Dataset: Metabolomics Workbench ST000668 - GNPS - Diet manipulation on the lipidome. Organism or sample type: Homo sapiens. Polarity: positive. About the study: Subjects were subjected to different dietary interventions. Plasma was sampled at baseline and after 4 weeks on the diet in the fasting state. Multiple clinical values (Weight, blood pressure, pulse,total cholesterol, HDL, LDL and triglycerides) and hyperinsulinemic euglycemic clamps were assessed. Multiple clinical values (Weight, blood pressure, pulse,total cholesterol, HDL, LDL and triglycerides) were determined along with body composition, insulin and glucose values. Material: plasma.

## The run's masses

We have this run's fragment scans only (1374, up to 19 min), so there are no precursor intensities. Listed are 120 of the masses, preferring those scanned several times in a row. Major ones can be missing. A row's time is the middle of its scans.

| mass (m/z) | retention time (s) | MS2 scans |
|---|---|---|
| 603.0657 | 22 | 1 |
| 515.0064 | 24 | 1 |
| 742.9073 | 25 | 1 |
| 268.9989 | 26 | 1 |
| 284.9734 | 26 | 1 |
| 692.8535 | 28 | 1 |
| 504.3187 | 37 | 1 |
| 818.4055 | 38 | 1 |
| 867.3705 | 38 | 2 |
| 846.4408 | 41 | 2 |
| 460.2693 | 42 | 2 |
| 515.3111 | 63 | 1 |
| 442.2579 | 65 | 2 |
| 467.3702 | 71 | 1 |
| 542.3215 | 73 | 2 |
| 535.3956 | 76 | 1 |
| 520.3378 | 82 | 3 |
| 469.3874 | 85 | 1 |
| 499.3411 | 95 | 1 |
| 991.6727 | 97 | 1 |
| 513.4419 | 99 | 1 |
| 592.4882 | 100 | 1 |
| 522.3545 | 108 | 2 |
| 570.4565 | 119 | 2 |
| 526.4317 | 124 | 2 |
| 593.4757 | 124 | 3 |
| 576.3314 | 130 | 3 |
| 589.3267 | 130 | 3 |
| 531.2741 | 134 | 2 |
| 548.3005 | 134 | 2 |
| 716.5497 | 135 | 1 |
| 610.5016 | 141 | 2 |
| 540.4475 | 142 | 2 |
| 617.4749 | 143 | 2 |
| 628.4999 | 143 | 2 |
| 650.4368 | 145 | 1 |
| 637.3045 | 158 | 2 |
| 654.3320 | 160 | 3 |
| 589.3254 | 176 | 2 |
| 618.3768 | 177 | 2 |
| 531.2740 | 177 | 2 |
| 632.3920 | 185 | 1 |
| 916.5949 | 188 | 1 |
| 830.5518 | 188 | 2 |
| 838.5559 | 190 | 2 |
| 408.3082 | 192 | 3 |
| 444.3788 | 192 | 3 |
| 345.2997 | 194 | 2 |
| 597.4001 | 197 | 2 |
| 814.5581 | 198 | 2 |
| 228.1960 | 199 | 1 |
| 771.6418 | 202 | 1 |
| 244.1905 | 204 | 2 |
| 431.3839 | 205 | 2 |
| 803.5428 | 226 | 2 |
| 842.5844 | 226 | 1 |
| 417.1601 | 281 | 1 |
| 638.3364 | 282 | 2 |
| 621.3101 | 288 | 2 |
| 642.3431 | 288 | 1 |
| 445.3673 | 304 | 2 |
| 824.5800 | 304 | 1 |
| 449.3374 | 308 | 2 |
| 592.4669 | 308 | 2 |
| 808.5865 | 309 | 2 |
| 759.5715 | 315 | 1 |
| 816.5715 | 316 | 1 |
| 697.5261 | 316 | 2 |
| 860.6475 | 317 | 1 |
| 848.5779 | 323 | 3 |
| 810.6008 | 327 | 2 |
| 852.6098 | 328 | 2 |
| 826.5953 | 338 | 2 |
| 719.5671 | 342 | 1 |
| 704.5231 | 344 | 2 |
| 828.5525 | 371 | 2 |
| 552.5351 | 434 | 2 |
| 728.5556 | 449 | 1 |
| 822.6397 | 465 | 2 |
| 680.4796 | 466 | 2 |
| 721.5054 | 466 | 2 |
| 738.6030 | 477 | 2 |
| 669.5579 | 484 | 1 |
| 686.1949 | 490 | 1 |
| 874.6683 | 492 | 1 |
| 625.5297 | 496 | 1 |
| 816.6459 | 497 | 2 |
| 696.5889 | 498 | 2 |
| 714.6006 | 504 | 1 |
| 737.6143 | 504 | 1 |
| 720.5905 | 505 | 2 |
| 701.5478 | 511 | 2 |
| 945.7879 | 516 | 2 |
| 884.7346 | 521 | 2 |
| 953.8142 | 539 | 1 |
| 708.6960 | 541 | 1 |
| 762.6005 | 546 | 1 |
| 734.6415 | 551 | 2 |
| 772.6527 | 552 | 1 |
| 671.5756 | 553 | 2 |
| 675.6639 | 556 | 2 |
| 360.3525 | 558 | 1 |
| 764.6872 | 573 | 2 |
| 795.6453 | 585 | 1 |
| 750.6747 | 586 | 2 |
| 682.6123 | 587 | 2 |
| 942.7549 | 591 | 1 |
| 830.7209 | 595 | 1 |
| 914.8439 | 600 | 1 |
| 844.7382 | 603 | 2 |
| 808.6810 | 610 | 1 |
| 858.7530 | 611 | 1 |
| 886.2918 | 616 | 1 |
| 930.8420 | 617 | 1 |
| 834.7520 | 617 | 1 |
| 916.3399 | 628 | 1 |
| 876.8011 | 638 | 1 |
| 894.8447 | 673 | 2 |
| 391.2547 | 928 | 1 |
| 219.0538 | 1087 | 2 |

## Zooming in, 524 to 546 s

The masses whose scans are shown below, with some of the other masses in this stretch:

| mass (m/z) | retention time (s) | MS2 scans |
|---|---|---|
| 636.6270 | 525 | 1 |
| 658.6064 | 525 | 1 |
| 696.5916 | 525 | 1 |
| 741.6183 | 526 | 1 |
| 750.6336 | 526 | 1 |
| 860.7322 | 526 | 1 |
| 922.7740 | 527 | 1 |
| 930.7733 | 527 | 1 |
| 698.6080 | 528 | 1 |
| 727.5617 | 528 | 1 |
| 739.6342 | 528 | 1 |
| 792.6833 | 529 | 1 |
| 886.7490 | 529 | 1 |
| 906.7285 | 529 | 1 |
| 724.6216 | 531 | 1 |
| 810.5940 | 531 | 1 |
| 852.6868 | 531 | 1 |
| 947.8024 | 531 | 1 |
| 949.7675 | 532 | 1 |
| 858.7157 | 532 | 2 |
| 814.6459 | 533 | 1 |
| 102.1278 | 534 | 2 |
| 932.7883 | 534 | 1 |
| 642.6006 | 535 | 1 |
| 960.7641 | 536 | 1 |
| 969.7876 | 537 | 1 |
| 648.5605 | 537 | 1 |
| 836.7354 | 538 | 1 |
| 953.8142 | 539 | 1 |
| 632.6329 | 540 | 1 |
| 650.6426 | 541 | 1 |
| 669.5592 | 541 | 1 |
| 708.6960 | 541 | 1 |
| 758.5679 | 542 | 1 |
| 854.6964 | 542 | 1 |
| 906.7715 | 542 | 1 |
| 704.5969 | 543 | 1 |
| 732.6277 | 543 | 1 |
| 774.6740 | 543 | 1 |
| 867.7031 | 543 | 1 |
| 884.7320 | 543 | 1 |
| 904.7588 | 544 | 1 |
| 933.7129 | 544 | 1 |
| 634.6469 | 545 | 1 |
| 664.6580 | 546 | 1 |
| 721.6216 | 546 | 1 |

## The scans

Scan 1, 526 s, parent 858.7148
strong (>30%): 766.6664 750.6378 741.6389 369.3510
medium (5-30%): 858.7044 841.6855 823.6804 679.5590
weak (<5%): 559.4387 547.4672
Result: Fragment formulas: 841.6855 C53H93O7+, 823.6804 C53H91O6+, 766.6664 C50H88NO4+, 741.6389 C48H85O5+, 559.4387 C35H59O5+, 369.3510 C27H45+. Tentative composition C53H96NO7+.

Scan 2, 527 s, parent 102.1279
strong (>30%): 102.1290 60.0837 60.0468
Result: Tentative composition C6H16N+. Much of the strong signal is not assigned to this ion.

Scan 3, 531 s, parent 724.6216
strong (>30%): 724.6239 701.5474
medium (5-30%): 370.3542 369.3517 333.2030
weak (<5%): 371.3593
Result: Ion C47H82NO4+, likely [M+NH4]+ of C47H78O4; structure open.

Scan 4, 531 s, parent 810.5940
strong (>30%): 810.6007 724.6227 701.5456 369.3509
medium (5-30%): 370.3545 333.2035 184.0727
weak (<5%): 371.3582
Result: Tentative composition C46H85NO8P+. A better scan would help confirm this.

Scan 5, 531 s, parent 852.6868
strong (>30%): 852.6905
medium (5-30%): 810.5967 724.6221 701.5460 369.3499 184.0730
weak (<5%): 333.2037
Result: Assigned product ions: 701.5460 C40H78O7P+, 369.3499 C27H45+, 333.2037 C20H29O4+, 184.0730 C5H15NO4P+. [M+H]+ of PC O-42:4, C50H94NO7P (rule-based lipid annotation).

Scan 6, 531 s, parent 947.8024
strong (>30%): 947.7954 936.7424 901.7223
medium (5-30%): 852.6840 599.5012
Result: Tentative composition C57H107N2O8+. Another ion of the same compound would help confirm this. Much of the strong signal is not assigned to this ion.

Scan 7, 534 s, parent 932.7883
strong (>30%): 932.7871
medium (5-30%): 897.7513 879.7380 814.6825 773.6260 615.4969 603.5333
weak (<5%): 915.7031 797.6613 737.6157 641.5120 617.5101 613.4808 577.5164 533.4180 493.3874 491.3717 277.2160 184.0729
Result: Assigned ions: 897.7513 C57H101O7+, 491.3717 C30H51O5+. C57H102O8, [M+NH4]+: TG 54:4;O2 or an isomer (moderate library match). Sum composition; the individual chains are not resolved. Compound class: triacylglycerol.

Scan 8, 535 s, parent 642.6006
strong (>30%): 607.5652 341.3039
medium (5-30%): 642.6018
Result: Fragments: 607.5652 C39H75O4+, 341.3039 C21H41O3+. Fragments are those of a diacylglycerol. Mass fits DG 18:0_18:0, C39H76O5, as [M+NH4]+.

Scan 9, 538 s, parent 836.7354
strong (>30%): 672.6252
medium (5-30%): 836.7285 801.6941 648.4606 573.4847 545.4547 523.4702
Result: Tentative composition C51H98NO7+. This spectrum alone may not be enough to confirm it.

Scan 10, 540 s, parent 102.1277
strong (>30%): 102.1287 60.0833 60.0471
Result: Tentative composition C6H16N+.

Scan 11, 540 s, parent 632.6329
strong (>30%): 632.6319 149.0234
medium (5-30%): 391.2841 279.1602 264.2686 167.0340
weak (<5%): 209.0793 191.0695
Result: Tentative composition C42H82NO2+. Much of the strong signal is not assigned to this ion.

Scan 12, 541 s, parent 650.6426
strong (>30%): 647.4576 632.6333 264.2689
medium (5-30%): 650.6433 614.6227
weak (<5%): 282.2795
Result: Fragments are those of a ceramide. Mass fits Cer 18:1;O2/24:0, C42H83NO3, as [M+H]+.

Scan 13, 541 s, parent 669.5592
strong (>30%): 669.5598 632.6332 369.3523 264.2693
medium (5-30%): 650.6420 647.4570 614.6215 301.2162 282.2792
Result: Tentative composition C45H74NaO2+. Another ion of the same compound would help confirm this.

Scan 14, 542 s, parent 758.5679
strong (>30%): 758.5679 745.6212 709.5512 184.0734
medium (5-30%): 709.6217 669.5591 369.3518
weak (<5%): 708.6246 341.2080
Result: Peaks explained: 369.3518 C27H45+, 184.0734 C5H15NO4P+. Ion formula C42H81NO8P+; adduct and structure open.

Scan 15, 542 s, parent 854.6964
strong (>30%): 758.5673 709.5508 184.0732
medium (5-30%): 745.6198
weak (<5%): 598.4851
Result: Tentative composition C50H97NO7P+. A better scan would help confirm this.

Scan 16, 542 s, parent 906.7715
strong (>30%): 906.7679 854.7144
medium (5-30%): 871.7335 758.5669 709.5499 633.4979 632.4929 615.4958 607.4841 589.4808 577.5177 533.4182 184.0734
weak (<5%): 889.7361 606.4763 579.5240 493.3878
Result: Tentative composition C55H104NO8+. A better scan would help confirm this.

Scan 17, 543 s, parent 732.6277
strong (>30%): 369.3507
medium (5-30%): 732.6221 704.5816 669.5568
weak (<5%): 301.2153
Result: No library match. Ranked ion formulas (unconfirmed): C42H87NO6P+, score 0.37; C49H82NO3+, score 0.31.

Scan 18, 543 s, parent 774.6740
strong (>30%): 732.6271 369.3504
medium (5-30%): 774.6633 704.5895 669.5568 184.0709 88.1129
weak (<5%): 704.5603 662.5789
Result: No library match. Formula: undetermined. Mass differences fit C3H6 to 732.6271. Fragments with one fitting formula: 88.1129 C5H14N+.

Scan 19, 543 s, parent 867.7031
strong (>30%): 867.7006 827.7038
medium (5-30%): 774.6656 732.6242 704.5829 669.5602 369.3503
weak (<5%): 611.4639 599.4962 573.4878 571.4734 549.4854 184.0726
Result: Tentative composition C55H95O7+. Another ion of the same compound would help confirm this.

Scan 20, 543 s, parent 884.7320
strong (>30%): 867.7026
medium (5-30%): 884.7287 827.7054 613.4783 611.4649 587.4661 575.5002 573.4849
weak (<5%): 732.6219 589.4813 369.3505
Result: Peaks explained: 867.7026 C55H95O7+, 827.7054 C53H95O6+, 611.4649 C39H63O5+. Ion C55H98NO7+, likely [M+NH4]+ of C55H94O7; structure open. Class: Glycerolipids.

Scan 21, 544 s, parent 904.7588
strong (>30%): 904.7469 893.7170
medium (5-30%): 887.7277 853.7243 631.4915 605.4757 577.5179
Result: Ion formula C55H102NO8+; adduct and structure open.

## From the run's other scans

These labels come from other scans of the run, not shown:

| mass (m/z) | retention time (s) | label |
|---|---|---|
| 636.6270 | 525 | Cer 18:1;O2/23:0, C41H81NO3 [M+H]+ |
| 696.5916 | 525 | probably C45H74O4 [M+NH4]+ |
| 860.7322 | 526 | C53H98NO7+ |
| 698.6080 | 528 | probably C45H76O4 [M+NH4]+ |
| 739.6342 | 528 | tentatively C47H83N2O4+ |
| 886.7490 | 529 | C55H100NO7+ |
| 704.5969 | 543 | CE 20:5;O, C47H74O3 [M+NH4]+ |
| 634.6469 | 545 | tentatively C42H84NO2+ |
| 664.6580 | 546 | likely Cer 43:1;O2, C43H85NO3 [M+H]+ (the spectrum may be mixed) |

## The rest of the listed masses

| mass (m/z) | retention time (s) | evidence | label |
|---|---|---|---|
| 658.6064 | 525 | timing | probably [M+Na]+ of the molecule that gives 636.6270 (Cer 18:1;O2/23:0) |
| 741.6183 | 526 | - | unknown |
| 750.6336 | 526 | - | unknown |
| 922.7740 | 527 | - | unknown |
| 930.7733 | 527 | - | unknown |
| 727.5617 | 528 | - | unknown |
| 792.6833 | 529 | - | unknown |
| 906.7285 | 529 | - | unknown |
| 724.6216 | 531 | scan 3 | probably C47H78O4 [M+NH4]+ |
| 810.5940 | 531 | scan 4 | tentatively C46H85NO8P+ |
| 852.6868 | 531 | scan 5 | PC O-42:4, C50H94NO7P [M+H]+ |
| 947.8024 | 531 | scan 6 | tentatively C57H107N2O8+ (the spectrum may be mixed) |
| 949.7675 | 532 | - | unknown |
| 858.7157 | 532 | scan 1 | tentatively C53H96NO7+ |
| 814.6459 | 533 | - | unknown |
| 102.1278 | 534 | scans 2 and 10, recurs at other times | tentatively C6H16N+ (the spectrum may be mixed) (perhaps background, or a peak's tail) |
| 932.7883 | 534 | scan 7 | tentatively TG 54:4;O2 or an isomer, C57H102O8 [M+NH4]+ |
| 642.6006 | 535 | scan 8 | DG 18:0_18:0, C39H76O5 [M+NH4]+ |
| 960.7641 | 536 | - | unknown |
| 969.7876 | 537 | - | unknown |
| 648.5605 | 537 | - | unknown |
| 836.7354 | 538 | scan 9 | tentatively C51H98NO7+ |
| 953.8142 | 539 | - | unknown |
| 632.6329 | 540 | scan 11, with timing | probably [M+H-H2O]+ of the molecule that gives 650.6426 (Cer 18:1;O2/24:0) |
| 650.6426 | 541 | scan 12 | Cer 18:1;O2/24:0, C42H83NO3 [M+H]+ |
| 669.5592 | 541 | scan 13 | tentatively C45H74NaO2+ |
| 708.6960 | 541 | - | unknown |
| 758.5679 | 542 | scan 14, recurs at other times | probably C42H81NO8P+ (perhaps background, or a peak's tail) |
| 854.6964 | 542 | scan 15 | tentatively C50H97NO7P+ |
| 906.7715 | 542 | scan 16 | tentatively C55H104NO8+ |
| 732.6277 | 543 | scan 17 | unknown |
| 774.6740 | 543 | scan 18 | unknown |
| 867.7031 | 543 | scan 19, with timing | probably [M+H]+ of the molecule that gives 884.7320 (C55H94O7) |
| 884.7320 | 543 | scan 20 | probably C55H94O7 [M+NH4]+ |
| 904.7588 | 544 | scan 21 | probably C55H102NO8+ |
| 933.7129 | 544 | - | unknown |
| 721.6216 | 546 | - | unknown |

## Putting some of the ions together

- At 525 s, 2 masses probably come from one molecule, Cer 18:1;O2/23:0 (C41H81NO3): 636.6270 [M+H]+ and 658.6064 [M+Na]+.
- At 541 s, 2 masses probably come from one molecule, Cer 18:1;O2/24:0 (C42H83NO3): 650.6426 [M+H]+ and 632.6329 [M+H-H2O]+.
- At 543 s, 2 masses probably come from one molecule, C55H94O7: 884.7320 [M+NH4]+ and 867.7031 [M+H]+.